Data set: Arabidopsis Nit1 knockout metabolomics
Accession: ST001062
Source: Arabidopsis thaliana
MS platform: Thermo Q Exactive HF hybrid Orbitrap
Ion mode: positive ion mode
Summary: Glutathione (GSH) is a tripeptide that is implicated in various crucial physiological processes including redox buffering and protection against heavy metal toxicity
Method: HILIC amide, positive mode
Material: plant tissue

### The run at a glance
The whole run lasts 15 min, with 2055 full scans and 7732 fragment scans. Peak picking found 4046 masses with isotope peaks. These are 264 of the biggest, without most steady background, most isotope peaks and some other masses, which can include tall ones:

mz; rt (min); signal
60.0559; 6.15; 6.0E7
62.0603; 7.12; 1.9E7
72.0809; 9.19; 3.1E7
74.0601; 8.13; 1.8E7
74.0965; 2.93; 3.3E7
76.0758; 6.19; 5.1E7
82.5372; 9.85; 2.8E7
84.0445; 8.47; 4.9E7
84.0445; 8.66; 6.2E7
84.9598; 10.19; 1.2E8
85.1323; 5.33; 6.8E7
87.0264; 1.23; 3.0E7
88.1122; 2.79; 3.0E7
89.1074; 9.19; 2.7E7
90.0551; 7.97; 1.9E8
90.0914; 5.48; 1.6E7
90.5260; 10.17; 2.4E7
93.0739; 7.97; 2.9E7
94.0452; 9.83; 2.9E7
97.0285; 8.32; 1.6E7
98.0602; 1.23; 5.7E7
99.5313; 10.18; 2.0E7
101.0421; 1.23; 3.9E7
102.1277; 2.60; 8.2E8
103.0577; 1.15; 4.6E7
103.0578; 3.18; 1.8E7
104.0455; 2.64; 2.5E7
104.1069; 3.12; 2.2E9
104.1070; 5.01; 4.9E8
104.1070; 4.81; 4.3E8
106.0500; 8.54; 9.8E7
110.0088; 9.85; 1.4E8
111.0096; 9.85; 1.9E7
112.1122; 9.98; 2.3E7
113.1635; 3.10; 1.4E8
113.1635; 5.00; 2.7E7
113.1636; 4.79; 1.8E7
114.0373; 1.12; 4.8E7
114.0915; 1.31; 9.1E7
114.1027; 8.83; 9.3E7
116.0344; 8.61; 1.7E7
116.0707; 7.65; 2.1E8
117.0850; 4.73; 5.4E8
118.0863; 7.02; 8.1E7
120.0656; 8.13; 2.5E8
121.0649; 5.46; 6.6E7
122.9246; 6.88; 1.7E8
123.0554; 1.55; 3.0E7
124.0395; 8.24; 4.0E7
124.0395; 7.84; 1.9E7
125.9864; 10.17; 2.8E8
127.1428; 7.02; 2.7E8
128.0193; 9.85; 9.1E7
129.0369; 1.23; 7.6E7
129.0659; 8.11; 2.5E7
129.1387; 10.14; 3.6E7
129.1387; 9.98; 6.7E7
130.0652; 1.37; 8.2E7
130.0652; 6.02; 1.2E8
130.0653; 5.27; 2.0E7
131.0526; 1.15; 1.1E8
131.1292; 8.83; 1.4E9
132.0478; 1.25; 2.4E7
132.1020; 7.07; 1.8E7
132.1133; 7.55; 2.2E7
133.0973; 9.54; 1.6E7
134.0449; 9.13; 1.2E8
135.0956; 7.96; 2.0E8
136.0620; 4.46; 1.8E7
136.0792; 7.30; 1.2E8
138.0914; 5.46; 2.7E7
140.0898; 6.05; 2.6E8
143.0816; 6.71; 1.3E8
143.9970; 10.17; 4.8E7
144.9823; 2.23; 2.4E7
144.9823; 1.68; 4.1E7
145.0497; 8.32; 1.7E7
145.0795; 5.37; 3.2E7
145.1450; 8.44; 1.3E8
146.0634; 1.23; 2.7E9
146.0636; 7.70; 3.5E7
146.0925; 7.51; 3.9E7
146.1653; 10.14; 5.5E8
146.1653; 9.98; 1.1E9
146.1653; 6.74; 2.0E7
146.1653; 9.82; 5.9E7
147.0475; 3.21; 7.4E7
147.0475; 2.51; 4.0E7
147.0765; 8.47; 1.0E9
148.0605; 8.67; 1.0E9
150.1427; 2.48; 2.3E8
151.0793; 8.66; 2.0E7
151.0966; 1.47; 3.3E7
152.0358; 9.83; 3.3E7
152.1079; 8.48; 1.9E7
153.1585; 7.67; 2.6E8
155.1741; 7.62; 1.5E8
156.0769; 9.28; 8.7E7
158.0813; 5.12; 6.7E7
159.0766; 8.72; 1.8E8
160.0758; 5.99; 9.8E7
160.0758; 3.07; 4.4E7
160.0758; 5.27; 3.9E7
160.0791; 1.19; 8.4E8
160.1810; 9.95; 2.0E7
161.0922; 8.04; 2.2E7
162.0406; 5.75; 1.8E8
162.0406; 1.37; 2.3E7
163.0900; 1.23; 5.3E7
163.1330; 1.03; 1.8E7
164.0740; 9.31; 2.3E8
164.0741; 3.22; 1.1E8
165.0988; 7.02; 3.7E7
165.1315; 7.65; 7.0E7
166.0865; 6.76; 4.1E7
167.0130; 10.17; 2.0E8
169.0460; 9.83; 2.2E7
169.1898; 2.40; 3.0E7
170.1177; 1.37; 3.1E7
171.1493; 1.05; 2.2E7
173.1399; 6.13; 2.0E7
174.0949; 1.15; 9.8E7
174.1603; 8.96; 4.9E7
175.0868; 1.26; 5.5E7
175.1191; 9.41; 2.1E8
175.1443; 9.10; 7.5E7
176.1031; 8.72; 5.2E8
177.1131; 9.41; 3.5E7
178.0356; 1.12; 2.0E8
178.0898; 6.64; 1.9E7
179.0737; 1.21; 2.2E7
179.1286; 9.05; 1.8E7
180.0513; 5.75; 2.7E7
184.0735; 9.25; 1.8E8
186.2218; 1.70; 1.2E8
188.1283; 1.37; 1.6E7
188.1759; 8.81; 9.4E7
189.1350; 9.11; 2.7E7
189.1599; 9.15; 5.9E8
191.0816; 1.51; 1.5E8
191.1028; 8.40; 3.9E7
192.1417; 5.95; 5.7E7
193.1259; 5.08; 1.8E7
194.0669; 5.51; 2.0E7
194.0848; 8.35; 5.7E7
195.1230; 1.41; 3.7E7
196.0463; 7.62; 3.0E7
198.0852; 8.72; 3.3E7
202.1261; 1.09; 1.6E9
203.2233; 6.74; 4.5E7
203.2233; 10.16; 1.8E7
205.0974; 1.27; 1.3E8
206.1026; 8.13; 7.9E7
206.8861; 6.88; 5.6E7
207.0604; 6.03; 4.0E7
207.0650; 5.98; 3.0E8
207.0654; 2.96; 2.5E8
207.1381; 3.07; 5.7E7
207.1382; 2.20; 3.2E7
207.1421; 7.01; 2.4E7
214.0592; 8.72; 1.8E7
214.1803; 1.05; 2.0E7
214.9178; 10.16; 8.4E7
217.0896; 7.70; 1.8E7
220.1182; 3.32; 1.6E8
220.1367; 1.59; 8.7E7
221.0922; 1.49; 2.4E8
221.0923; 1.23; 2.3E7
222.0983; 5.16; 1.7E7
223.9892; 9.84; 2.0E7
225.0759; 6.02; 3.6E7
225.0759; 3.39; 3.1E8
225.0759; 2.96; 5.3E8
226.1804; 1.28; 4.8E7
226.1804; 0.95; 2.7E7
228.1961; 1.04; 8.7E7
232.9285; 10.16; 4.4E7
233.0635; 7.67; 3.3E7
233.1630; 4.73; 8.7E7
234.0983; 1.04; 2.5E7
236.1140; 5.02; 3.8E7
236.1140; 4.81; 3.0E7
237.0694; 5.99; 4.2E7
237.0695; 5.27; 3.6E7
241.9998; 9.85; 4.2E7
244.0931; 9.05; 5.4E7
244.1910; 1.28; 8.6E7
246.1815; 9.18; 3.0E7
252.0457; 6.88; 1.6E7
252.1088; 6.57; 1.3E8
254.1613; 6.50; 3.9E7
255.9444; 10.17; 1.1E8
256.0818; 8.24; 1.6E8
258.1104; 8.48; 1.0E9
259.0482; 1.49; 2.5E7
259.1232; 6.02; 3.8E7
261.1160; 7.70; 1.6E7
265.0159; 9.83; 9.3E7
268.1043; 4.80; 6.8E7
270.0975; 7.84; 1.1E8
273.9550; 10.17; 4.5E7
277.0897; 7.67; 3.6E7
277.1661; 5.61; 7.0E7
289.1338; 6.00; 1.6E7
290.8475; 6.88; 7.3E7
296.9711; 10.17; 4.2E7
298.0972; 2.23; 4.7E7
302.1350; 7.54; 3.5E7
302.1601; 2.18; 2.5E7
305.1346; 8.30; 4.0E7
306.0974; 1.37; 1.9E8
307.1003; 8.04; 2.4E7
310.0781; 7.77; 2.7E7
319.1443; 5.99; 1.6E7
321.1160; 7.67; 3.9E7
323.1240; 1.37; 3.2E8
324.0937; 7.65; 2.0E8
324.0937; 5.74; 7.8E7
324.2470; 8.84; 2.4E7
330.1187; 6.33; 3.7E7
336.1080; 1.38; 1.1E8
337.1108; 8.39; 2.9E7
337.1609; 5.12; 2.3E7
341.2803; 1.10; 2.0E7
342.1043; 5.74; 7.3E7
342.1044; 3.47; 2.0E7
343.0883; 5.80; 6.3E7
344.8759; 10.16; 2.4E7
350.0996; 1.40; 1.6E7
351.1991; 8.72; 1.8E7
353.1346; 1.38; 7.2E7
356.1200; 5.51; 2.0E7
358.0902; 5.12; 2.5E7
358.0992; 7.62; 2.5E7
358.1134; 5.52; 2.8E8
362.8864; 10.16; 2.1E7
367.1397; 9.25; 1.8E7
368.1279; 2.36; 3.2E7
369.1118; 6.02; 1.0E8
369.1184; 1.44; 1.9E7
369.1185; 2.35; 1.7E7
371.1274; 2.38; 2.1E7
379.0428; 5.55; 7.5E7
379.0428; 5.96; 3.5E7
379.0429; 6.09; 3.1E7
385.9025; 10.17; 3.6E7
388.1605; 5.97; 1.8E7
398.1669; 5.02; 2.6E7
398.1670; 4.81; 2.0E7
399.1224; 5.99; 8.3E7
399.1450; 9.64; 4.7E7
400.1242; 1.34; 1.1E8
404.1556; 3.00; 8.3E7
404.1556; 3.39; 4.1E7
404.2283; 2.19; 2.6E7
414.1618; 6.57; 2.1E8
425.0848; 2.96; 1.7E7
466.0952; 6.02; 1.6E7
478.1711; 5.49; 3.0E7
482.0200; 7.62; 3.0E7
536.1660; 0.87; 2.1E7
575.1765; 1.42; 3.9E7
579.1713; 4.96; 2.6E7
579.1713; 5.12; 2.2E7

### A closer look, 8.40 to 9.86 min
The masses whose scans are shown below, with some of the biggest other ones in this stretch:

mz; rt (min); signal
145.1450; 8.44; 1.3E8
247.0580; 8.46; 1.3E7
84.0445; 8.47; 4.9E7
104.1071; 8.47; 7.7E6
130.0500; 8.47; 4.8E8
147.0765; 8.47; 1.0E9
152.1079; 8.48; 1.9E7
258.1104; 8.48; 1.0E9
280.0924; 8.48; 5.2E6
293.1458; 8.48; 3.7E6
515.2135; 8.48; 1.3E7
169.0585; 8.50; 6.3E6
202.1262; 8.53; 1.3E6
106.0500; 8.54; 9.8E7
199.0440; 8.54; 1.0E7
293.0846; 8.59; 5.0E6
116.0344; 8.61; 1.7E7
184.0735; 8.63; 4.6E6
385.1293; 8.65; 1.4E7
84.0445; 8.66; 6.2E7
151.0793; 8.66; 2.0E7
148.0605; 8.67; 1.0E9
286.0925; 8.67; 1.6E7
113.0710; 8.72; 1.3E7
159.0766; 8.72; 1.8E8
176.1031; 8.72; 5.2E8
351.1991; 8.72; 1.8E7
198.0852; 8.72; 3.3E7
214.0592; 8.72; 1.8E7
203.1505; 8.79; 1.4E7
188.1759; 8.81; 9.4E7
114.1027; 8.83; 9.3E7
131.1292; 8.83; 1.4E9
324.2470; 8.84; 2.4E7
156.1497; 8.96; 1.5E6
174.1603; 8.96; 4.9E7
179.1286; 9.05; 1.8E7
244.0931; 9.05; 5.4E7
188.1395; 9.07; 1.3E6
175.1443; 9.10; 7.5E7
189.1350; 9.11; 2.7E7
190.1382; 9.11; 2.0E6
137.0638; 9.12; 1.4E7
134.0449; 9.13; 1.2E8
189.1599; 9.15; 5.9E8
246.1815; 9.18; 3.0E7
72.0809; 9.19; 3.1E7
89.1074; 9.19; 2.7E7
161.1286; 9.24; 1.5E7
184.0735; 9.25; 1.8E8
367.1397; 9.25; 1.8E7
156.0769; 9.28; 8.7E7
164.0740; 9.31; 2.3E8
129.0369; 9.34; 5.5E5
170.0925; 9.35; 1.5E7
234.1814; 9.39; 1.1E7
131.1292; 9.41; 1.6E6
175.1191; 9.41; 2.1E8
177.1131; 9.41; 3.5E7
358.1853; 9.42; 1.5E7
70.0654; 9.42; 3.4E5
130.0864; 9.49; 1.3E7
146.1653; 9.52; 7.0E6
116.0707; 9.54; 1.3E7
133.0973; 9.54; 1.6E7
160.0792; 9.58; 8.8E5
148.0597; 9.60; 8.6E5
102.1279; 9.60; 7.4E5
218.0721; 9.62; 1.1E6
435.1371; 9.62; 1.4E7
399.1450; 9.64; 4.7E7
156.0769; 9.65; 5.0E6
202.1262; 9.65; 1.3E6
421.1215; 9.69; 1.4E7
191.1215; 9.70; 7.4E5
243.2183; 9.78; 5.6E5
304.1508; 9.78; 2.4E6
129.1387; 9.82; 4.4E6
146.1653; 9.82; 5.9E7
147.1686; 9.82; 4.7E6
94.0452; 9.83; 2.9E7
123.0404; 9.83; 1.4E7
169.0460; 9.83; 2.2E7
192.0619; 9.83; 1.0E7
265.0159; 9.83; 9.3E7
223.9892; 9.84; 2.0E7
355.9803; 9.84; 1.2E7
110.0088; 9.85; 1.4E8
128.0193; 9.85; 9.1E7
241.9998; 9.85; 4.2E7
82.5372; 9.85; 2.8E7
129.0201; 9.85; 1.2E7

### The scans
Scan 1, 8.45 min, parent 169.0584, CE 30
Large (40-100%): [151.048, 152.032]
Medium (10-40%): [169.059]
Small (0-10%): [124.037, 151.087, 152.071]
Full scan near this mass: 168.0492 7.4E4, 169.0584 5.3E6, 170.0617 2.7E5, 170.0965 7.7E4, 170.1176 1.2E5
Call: Best structure, with high confidence: Glutamine, NC(=O)CCC(N)C(=O)O (C5H10N2O3, [M+Na]+). Class: Carboxylic acids and derivatives.
Peak assignments: 169.059 C5H10N2NaO3+ (precursor); 152.032 C5H7NNaO3+ (loss of NH3); 151.048 C5H8N2NaO2+ (loss of H2O); 124.037 C4H7NNaO2+ (loss of CH3NO)
Ranked candidates for C5H10N2O3 [M+Na]+: Glutamine, NC(=O)CCC(N)C(=O)O, p=0.94; not listed, p=0.06

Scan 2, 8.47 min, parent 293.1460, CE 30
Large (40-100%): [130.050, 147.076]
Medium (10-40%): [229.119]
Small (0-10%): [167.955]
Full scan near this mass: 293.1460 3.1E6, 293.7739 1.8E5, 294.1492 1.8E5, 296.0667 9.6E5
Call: Elutes with scan 1, and the two masses fit one molecule, C5H10N2O3, as [M+Na]+ there and [2M+H]+ here. The ion is then C10H21N4O6+.
Peak assignments: 147.076 C5H11N2O3+; 130.050 C5H8NO3+

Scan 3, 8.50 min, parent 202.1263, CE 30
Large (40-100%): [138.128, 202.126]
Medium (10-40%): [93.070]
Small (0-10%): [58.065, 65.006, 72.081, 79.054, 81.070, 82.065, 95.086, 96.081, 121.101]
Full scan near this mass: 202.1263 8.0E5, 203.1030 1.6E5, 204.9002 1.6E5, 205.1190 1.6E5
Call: [M+H]+, C10H19NOS, C(#N)CCCCCCCCS(C)=O, 9-methanesulfinylnonanenitrile [level 2]. Class: Organosulfur compounds > Sulfoxides.
Peak assignments: 202.126 C10H20NOS+ (precursor); 138.128 C9H16N+ (loss of CH4OS); 121.101 C9H13+; 96.081 C6H10N+; 95.086 C7H11+; 93.070 C7H9+; 82.065 C5H8N+; 81.070 C6H9+; 79.054 C6H7+

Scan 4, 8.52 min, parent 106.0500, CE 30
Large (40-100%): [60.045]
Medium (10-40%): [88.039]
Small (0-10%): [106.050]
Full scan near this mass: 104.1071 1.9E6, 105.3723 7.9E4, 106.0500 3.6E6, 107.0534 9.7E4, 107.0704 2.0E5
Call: Best structure, with high confidence: SERINE, NC(CO)C(=O)O (C3H7NO3, [M+H]+). Class: Carboxylic acids and derivatives.
Peak assignments: 106.050 C3H8NO3+ (precursor); 88.039 C3H6NO2+ (loss of H2O); 60.045 C2H6NO+ (loss of CH2O2)
Ranked candidates for C3H7NO3 [M+H]+: SERINE, NC(CO)C(=O)O, p=0.92; not listed, p=0.08

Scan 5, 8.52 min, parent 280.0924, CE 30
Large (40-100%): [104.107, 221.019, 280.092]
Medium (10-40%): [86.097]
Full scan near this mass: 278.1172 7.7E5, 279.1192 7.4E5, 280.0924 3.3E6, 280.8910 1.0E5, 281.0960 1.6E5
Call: Best structure, with high confidence: Glycero-3-phosphocholine, C[N+](C)(C)CCOP(=O)([O-])OCC(O)CO (C8H20NO6P, [M+Na]+). Class: Glycerophospholipids.
Peak assignments: 280.092 C8H20NNaO6P+ (precursor); 221.019 C5H11NaO6P+ (loss of C3H9N); 104.107 C5H14NO+ choline; 86.097 C5H12N+
Ranked candidates for C8H20NO6P [M+Na]+: Glycero-3-phosphocholine, C[N+](C)(C)CCOP(=O)([O-])OCC(O)CO, p=0.98; not listed, p=0.02

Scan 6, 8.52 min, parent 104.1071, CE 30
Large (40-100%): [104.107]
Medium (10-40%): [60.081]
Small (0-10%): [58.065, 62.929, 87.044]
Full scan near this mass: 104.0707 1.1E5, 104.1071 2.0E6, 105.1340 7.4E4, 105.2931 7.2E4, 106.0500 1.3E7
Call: Appears at about the same time as scan 5, whose fragments include this mass, so it may be a piece broken off in the ion source. Going by this scan only: Composition C5H14NO+; not identified further. Class: Organonitrogen compounds. Possibly formed in the source.
Peak assignments: 104.107 C5H14NO+ (precursor); 60.081 C3H10N+ (loss of C2H4O); 58.065 C3H8N+ (loss of C2H6O)

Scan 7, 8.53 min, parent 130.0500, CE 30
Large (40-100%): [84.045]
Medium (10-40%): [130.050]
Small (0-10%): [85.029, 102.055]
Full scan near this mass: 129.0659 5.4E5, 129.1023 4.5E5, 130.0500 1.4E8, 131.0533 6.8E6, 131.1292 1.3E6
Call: Composition C5H8NO3+; not identified further. Possibly formed in the source.
Peak assignments: 130.050 C5H8NO3+ (precursor); 85.029 C4H5O2+ (loss of CH3NO); 84.045 C4H6NO+ (loss of CH2O2)

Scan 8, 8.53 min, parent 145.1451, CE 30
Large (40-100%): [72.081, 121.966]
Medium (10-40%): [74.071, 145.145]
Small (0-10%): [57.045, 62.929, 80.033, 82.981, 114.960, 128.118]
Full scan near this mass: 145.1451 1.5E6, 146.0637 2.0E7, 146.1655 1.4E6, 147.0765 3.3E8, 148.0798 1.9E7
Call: Ion C6H17N4+, likely [M+H]+ of C6H16N4; structure open. Class: Organonitrogen compounds.
Peak assignments: 145.145 C6H17N4+ (precursor); 128.118 C6H14N3+ (loss of NH3); 72.081 C4H10N+ (loss of C2H7N3); 57.045 C2H5N2+ (loss of C4H12N2)
Ranked candidates for C6H16N4 [M+H]+: N6-Methylagmatine, CNC(=N)NCCCCN, p=0.34; 1-(4-aminobutyl)-1-methylguanidine, CN(CCCCN)C(=N)N (in silico), p=0.08; not listed, p=0.58

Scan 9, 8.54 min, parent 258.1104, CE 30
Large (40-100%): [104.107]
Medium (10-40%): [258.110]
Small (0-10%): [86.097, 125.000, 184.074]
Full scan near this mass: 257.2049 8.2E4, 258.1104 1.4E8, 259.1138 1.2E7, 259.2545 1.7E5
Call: Comes out with scan 5, and the two masses fit one molecule, C8H20NO6P, as [M+Na]+ there and [M+H]+ here. Without that clue: Putatively Glycero-3-phosphocholine (C8H21NO6P, [M]+): C[N+](C)(C)CCOP(=O)(O)OCC(O)CO. (Lipids and lipid-like molecules / Glycerophospholipids).
Peak assignments: 258.110 C8H21NO6P+ (precursor); 184.074 C5H15NO4P+ (loss of C3H6O2); 125.000 C2H6O4P+; 104.107 C5H14NO+; 86.097 C5H12N+

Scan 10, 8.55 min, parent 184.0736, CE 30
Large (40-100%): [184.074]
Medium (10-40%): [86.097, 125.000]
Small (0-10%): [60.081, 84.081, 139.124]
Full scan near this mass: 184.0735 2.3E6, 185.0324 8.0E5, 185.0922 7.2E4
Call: Composition C5H15NO4P+; not identified further.
Peak assignments: 184.074 C5H15NO4P+ (precursor); 125.000 C2H6O4P+ (loss of C3H9N); 86.097 C5H12N+ (loss of H3PO4); 84.081 C5H10N+; 60.081 C3H10N+

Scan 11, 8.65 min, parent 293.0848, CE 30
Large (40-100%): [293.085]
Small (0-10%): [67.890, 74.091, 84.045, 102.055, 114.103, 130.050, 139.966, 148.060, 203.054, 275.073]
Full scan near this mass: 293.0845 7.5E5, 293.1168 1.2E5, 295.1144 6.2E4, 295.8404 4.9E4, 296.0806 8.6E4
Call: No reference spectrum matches. Formula: undetermined. Precursor loses H2O to 275.073. Small ions: 148.060 C5H10NO4+, 130.050 C5H8NO3+, 114.103 C5H12N3+, 84.045 C4H6NO+.

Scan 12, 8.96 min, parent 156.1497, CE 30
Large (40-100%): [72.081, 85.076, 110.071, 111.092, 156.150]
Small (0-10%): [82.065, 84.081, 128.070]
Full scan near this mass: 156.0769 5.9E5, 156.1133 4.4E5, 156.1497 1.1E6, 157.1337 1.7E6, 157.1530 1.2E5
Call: Best ion formula, uncertain: C8H18N3+.
Peak assignments: 156.150 C8H18N3+ (precursor); 111.092 C6H11N2+ (loss of C2H7N); 85.076 C4H9N2+ (loss of C4H9N); 84.081 C5H10N+ (loss of C3H8N2); 72.081 C4H10N+ (loss of C4H8N2)

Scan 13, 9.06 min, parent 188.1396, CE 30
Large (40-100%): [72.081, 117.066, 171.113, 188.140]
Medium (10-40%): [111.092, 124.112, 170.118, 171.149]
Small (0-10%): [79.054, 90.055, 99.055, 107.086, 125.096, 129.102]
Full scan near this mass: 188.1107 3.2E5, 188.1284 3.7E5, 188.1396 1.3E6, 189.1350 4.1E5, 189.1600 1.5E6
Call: Ion C8H18N3O2+, likely [M+H]+ of C8H17N3O2; structure open. Class: Carboxylic acids and derivatives. The spectrum may be mixed.
Peak assignments: 188.140 C8H18N3O2+ (precursor); 171.113 C8H15N2O2+ (loss of NH3); 129.102 C6H13N2O+ (loss of C2H5NO); 117.066 C4H9N2O2+ (loss of C4H9N); 111.092 C6H11N2+ (loss of C2H7NO2); 99.055 C4H7N2O+ (loss of C4H11NO); 90.055 C3H8NO2+ (loss of C5H10N2); 79.054 C6H7+; 72.081 C4H10N+

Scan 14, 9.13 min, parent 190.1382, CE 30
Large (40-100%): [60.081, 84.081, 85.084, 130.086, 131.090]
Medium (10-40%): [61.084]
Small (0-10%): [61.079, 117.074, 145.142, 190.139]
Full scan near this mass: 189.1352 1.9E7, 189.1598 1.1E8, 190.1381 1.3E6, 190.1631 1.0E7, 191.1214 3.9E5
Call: Composition C7H17N4O2+; not identified further. What was isolated is the M+1 isotope of that ion. The spectrum may be mixed.

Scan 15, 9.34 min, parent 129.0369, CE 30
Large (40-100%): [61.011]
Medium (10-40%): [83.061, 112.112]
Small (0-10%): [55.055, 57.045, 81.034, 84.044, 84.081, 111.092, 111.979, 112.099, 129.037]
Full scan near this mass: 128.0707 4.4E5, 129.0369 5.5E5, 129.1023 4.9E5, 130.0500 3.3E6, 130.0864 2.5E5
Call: Best ion formula, uncertain: C6H9OS+. The spectrum may be mixed.
Peak assignments: 129.037 C6H9OS+ (precursor); 81.034 C5H5O+ (loss of CH4S); 61.011 C2H5S+ (loss of C4H4O); 55.055 C4H7+ (loss of C2H2OS)
Ranked candidates for C6H8OS [M+H]+: Furfuryl methyl sulfide, CSCc1ccco1, p=0.48; not listed, p=0.52

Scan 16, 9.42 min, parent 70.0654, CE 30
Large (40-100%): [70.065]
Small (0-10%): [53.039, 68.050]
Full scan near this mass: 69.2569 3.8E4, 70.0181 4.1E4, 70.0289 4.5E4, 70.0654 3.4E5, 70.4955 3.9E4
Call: Composition C4H8N+; not identified further. Possibly formed in the source.

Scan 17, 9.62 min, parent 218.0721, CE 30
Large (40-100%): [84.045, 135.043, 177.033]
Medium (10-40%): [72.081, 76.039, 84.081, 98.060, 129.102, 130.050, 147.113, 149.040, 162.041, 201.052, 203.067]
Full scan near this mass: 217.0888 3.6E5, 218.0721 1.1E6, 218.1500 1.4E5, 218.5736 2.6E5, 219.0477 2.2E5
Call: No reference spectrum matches. Formula: undetermined.

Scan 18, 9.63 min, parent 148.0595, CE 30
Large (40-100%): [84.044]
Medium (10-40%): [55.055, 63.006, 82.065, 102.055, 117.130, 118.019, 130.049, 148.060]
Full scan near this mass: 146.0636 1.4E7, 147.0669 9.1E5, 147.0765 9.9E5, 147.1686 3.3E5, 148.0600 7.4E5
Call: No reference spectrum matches. Formula: undetermined. Precursor loses H2O to 130.049, CH2O2 to 102.055, CH2O2 + H2O to 84.044. Small ions: 102.055 C4H8NO2+, 84.044 C4H6NO+, 82.065 C5H8N+.

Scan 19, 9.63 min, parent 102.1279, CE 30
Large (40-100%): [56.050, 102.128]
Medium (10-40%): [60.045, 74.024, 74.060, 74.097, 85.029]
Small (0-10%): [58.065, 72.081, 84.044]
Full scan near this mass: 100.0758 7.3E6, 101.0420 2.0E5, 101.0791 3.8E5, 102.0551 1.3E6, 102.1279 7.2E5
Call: Ion C6H16N+, likely [M+H]+ of C6H15N; structure open. The spectrum may be mixed.

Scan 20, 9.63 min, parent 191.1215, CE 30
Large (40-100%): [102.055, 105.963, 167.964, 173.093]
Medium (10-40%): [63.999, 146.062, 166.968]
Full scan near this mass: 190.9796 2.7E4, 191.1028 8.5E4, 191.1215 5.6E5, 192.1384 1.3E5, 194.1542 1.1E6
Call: Reads as inorganic or metal-containing ion. This scan alone may not settle the call.

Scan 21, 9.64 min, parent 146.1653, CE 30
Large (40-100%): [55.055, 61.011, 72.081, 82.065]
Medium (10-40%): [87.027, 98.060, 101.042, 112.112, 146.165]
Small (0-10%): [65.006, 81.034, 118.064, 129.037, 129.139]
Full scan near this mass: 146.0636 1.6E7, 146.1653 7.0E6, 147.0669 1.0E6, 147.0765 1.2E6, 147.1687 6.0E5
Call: [M+H]+ of C7H19N3; probably spermidine, NCCCCNCCCN or a near isomer. The spectrum may be mixed.

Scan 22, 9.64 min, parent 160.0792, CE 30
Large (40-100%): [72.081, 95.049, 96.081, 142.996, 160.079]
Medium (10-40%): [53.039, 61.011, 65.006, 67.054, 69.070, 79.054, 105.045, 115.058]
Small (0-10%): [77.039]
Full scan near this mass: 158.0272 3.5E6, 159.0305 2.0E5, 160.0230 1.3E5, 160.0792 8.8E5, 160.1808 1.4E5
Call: [M+H]+ of C7H13NOS; best candidate, uncertain: 6-methylsulfinylhexanenitrile, C[S+]([O-])CCCCCC#N.
Peak assignments: 160.079 C7H14NOS+ (precursor); 115.058 C6H11S+ (loss of CH3NO); 96.081 C6H10N+ (loss of CH4OS); 95.049 C6H7O+; 79.054 C6H7+; 77.039 C6H5+; 72.081 C4H10N+ (loss of C3H4OS); 69.070 C5H9+ (loss of C2H5NOS); 67.054 C5H7+ (loss of C2H7NOS); 65.006 CH5OS+ (loss of C6H9N); 61.011 C2H5S+ (loss of C5H9NO); 53.039 C4H5+
Ranked candidates for C7H13NOS [M+H]+: 6-methylsulfinylhexanenitrile, C[S+]([O-])CCCCCC#N, p=0.51; 6-(methylthio)hexanenitrile oxide, CSCCCCCC#[N+][O-], p=0.07; not listed, p=0.42

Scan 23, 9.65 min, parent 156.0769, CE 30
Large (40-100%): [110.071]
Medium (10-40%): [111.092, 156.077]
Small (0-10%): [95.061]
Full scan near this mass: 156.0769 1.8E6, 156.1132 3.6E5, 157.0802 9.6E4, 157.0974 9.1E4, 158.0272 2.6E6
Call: [M+H]+ of C6H9N3O2, probably histidine, NC(Cc1c[nH]cn1)C(=O)O. Class: Carboxylic acids and derivatives.
Peak assignments: 156.077 C6H10N3O2+ (precursor); 110.071 C5H8N3+ histidine immonium; 95.061 C5H7N2+ (loss of CH3NO2)
Ranked candidates for C6H9N3O2 [M+H]+: histidine, NC(Cc1c[nH]cn1)C(=O)O, p=0.78; not listed, p=0.22

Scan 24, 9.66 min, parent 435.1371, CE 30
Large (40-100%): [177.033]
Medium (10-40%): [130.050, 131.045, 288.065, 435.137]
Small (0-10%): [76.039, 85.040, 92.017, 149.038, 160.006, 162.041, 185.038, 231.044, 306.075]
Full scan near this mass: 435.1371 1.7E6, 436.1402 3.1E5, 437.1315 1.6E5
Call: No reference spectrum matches. Tentative formulas, best first: C16H27N4O6S2+ 0.66. The first would be C16H26N4O6S2 as [M+H]+. Assuming C16H27N4O6S2+: assigned ions: 306.075 C10H16N3O6S+, 288.065 C10H14N3O5S+, 160.006 C5H6NO3S+, 131.045 C4H7N2O3+, 130.050 C5H8NO3+, 92.017 C2H6NOS+, 76.039 C2H6NO2+.

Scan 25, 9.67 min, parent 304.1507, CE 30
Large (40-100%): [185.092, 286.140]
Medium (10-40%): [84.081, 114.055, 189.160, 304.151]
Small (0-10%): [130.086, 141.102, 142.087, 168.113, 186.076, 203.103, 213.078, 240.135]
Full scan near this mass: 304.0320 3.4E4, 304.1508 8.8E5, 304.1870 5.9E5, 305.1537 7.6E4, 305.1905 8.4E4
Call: [M+H]+ of C12H21N3O6; best candidate, uncertain: Nicotianamine, NC(CCNC(CCN1CCC1C(=O)O)C(=O)O)C(=O)O.
Peak assignments: 304.151 C12H22N3O6+ (precursor); 286.140 C12H20N3O5+ (loss of H2O); 240.135 C11H18N3O3+ (loss of CH2O2 + H2O); 203.103 C8H15N2O4+; 189.160 C9H21N2O2+; 186.076 C8H12NO4+; 185.092 C8H13N2O3+; 168.113 C8H14N3O+; 142.087 C7H12NO2+; 141.102 C7H13N2O+; 130.086 C6H12NO2+; 114.055 C5H8NO2+; 84.081 C5H10N+
Ranked candidates for C12H21N3O6 [M+H]+: Nicotianamine, NC(CCNC(CCN1CCC1C(=O)O)C(=O)O)C(=O)O, p=0.58; not listed, p=0.42

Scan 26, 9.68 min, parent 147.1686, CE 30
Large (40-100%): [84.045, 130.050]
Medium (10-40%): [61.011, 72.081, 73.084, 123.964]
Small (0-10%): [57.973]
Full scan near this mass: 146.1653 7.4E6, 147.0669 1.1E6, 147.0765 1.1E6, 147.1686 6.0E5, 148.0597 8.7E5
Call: Composition C7H20N3+; not identified further. What was isolated is the M+1 isotope of that ion. The spectrum may be mixed.

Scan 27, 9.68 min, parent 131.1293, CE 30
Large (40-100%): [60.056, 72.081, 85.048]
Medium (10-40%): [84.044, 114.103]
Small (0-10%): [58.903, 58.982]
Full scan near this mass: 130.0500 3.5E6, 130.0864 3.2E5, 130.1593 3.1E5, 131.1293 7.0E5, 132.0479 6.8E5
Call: [M+H]+ of C5H14N4; probably Agmatine, N=C(N)NCCCCN or a near isomer. Class: Organonitrogen compounds.
Peak assignments: 114.103 C5H12N3+ (loss of NH3); 72.081 C4H10N+ (loss of CH5N3)
Ranked candidates for C5H14N4 [M+H]+: Agmatine, N=C(N)NCCCCN, p=0.45; not listed, p=0.55

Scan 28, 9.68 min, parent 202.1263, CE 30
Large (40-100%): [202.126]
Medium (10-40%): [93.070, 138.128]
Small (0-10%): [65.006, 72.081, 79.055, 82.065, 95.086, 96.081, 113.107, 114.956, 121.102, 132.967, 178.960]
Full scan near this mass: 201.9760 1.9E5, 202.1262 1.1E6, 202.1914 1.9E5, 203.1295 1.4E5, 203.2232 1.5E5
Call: [M+H]+ of C10H19NOS, probably 9-methanesulfinylnonanenitrile, C[S+]([O-])CCCCCCCCC#N. Class: Sulfoxides.
Peak assignments: 202.126 C10H20NOS+ (precursor); 138.128 C9H16N+ (loss of CH4OS); 121.102 C9H13+; 96.081 C6H10N+; 95.086 C7H11+; 93.070 C7H9+; 82.065 C5H8N+; 79.055 C6H7+; 72.081 C4H10N+; 65.006 CH5OS+
Ranked candidates for C10H19NOS [M+H]+: 9-methanesulfinylnonanenitrile, C[S+]([O-])CCCCCCCCC#N, p=0.77; not listed, p=0.23

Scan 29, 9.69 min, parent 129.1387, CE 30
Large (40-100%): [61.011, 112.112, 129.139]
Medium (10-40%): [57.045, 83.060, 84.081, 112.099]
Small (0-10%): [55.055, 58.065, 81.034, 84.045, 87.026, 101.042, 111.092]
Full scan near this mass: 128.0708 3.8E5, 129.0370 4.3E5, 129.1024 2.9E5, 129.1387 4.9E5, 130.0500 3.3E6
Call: Composition C7H17N2+; not identified further. This ion alone may not settle the call. The spectrum may be mixed.

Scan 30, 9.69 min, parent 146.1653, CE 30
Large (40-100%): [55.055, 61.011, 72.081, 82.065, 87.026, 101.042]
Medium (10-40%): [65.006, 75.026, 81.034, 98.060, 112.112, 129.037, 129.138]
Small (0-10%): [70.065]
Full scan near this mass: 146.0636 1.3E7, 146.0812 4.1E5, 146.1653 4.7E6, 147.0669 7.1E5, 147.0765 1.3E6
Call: [M+H]+ of C7H19N3; probably spermidine, NCCCCNCCCN or a near isomer. Much of the strong signal is not assigned to this ion. The spectrum may be mixed.

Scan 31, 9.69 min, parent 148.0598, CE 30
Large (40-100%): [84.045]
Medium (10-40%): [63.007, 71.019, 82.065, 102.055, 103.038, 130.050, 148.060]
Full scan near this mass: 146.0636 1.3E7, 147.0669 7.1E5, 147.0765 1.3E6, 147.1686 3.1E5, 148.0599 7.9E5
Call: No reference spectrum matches. Formula: undetermined. Precursor loses H2O to 130.050, CH3NO to 103.038, CH2O2 to 102.055, CH2O2 + H2O to 84.045. Small ions: 130.050 C5H8NO3+, 102.055 C4H8NO2+, 84.045 C4H6NO+, 82.065 C5H8N+.

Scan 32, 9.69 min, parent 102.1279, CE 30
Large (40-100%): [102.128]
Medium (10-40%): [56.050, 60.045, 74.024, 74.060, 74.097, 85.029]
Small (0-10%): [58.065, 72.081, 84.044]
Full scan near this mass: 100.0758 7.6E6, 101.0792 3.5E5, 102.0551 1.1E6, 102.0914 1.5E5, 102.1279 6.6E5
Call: Ion C6H16N+, likely [M+H]+ of C6H15N; structure open. The spectrum may be mixed.

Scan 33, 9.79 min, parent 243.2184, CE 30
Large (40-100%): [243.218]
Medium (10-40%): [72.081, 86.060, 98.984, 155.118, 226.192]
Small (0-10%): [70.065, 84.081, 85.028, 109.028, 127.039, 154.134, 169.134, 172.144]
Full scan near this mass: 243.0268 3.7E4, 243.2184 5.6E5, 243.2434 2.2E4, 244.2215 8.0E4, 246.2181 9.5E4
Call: Ion C12H27N4O+, likely [M+H]+ of C12H26N4O; structure open.
Peak assignments: 243.218 C12H27N4O+ (precursor); 226.192 C12H24N3O+ (loss of NH3); 172.144 C8H18N3O+ (loss of C4H9N); 169.134 C9H17N2O+ (loss of C3H10N2); 155.118 C8H15N2O+ (loss of C4H12N2); 154.134 C8H16N3+ (loss of C4H11NO); 86.060 C4H8NO+; 84.081 C5H10N+; 72.081 C4H10N+; 70.065 C4H8N+
Ranked candidates for C12H26N4O [M+H]+: NCCCCNCCCNC(=O)C1CCCN1 (in silico), p=0.11; NCCCNCCCCNC(=O)C1CCCN1 (in silico), p=0.03; not listed, p=0.86

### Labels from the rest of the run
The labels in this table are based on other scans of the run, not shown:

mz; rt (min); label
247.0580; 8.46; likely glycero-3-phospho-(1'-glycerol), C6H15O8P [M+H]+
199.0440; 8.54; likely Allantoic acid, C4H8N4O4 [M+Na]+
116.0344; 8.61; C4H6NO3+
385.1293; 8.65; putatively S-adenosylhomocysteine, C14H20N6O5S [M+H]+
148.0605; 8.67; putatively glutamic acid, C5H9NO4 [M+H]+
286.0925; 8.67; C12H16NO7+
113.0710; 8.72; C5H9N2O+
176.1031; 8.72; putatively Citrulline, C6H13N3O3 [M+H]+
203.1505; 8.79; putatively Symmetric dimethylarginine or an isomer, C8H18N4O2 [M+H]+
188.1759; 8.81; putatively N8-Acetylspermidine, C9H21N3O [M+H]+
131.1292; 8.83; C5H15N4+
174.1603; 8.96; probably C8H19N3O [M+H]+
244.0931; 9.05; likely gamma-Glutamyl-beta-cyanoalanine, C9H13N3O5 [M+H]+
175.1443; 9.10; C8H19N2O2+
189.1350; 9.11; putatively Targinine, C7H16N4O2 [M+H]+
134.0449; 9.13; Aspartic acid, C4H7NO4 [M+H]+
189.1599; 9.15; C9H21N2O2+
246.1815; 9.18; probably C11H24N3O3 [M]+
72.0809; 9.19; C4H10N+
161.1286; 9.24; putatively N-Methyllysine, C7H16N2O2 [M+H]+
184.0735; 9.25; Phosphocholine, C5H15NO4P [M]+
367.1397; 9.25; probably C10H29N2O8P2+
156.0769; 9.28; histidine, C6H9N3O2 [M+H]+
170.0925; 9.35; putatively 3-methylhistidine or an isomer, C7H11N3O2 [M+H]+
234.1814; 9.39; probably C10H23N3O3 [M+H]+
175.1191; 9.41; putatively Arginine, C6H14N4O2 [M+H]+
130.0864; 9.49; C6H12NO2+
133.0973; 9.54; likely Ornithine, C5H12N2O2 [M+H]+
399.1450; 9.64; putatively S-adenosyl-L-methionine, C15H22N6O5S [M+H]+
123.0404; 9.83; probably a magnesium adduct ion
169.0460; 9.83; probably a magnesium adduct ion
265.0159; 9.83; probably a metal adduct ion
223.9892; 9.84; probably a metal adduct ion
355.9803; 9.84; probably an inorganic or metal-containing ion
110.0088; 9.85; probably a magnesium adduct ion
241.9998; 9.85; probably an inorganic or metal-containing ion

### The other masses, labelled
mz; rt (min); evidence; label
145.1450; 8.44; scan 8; probably C6H16N4 [M+H]+
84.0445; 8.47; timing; probably an in-source fragment of the molecule that gives 130.0500 (C5H8NO3+)
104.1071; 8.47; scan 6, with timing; C5H14NO+, probably an in-source fragment of the molecule that gives 258.1104 (putatively Glycero-3-phosphocholine)
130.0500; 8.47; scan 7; C5H8NO3+
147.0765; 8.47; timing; probably [M+H]+ of the molecule that gives 169.0585 (Glutamine)
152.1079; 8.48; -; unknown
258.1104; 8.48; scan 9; putatively Glycero-3-phosphocholine, C8H21NO6P [M]+
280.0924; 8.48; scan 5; Glycero-3-phosphocholine, C8H20NO6P [M+Na]+
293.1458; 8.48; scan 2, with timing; probably [2M+H]+ of the molecule that gives 169.0585 (Glutamine)
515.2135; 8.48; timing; probably [2M+H]+ of the molecule that gives 280.0924 (Glycero-3-phosphocholine)
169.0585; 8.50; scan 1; Glutamine, C5H10N2O3 [M+Na]+
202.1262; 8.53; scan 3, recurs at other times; putatively 9-methanesulfinylnonanenitrile, C10H19NOS [M+H]+ (perhaps background, or a peak's tail)
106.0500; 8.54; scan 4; SERINE, C3H7NO3 [M+H]+
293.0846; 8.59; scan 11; unknown
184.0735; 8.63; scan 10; C5H15NO4P+
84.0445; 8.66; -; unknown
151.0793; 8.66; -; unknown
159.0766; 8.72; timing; probably [M+H-NH3]+ of the molecule that gives 176.1031 (putatively Citrulline)
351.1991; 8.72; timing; probably [2M+H]+ of the molecule that gives 176.1031 (putatively Citrulline)
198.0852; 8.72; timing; probably [M+Na]+ of the molecule that gives 176.1031 (putatively Citrulline)
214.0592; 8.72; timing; probably [M+K]+ of the molecule that gives 176.1031 (putatively Citrulline)
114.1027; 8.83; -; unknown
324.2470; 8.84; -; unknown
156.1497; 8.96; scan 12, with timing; probably [M+H-H2O]+ of the molecule that gives 174.1603 (C8H19N3O)
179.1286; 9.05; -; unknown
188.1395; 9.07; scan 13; probably C8H17N3O2 [M+H]+ (the spectrum may be mixed)
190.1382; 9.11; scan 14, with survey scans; probably an isotope peak of 189.1350
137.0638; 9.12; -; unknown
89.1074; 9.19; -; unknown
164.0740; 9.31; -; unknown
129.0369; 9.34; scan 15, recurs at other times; tentatively C6H9OS+ (the spectrum may be mixed) (perhaps background, or a peak's tail)
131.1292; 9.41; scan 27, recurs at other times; likely Agmatine or an isomer, C5H14N4 [M+H]+ (perhaps background, or a peak's tail)
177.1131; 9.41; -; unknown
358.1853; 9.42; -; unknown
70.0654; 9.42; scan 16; probably C4H8N+
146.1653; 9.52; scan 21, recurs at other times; likely spermidine or an isomer, C7H19N3 [M+H]+ (the spectrum may be mixed) (perhaps background, or a peak's tail)
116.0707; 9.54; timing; probably [M+H-NH3]+ of the molecule that gives 133.0973 (likely Ornithine)
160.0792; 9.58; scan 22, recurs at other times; tentatively 6-methylsulfinylhexanenitrile, C7H13NOS [M+H]+ (perhaps background, or a peak's tail)
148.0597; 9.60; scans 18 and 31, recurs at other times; unknown (perhaps background, or a peak's tail)
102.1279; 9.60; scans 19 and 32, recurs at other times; probably C6H15N [M+H]+ (the spectrum may be mixed) (perhaps background, or a peak's tail)
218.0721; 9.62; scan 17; unknown
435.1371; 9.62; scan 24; unknown
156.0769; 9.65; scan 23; likely histidine, C6H9N3O2 [M+H]+
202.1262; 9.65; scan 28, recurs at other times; likely 9-methanesulfinylnonanenitrile, C10H19NOS [M+H]+ (perhaps background, or a peak's tail)
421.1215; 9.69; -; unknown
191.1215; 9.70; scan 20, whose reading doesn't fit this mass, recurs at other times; unknown (perhaps background, or a peak's tail)
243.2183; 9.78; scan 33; probably C12H26N4O [M+H]+
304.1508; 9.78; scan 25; tentatively Nicotianamine, C12H21N3O6 [M+H]+
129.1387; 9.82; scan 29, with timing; probably [M+H-NH3]+ of the molecule that gives 146.1653 (likely spermidine or an isomer)
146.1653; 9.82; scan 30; likely spermidine or an isomer, C7H19N3 [M+H]+ (the spectrum may be mixed)
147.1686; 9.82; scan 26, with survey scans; probably an isotope peak of 146.1653
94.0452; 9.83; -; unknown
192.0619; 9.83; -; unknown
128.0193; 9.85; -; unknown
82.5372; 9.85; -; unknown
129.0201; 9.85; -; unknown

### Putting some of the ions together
- At 8.48 min, 2 masses probably come from one molecule, putatively Glycero-3-phosphocholine (C8H21NO6P): 258.1104 [M]+ and 104.1071 fragment.
- At 8.48 min, 2 masses probably come from one molecule, Glycero-3-phosphocholine (C8H20NO6P): 280.0924 [M+Na]+ and 515.2135 [2M+H]+.
- At 8.50 min, 3 masses probably come from one molecule, Glutamine (C5H10N2O3): 169.0585 [M+Na]+, 147.0765 [M+H]+ and 293.1458 [2M+H]+.
- At 8.72 min, 5 masses probably come from one molecule, putatively Citrulline (C6H13N3O3): 176.1031 [M+H]+, 198.0852 [M+Na]+, 214.0592 [M+K]+, 351.1991 [2M+H]+ and 159.0766 [M+H-NH3]+.
- At 8.96 min, 2 masses probably come from one molecule, C8H19N3O: 174.1603 [M+H]+ and 156.1497 [M+H-H2O]+.
- At 9.54 min, 2 masses probably come from one molecule, likely Ornithine (C5H12N2O2): 133.0973 [M+H]+ and 116.0707 [M+H-NH3]+.
- At 9.82 min, 2 masses probably come from one molecule, likely spermidine or an isomer (C7H19N3): 146.1653 [M+H]+ and 129.1387 [M+H-NH3]+.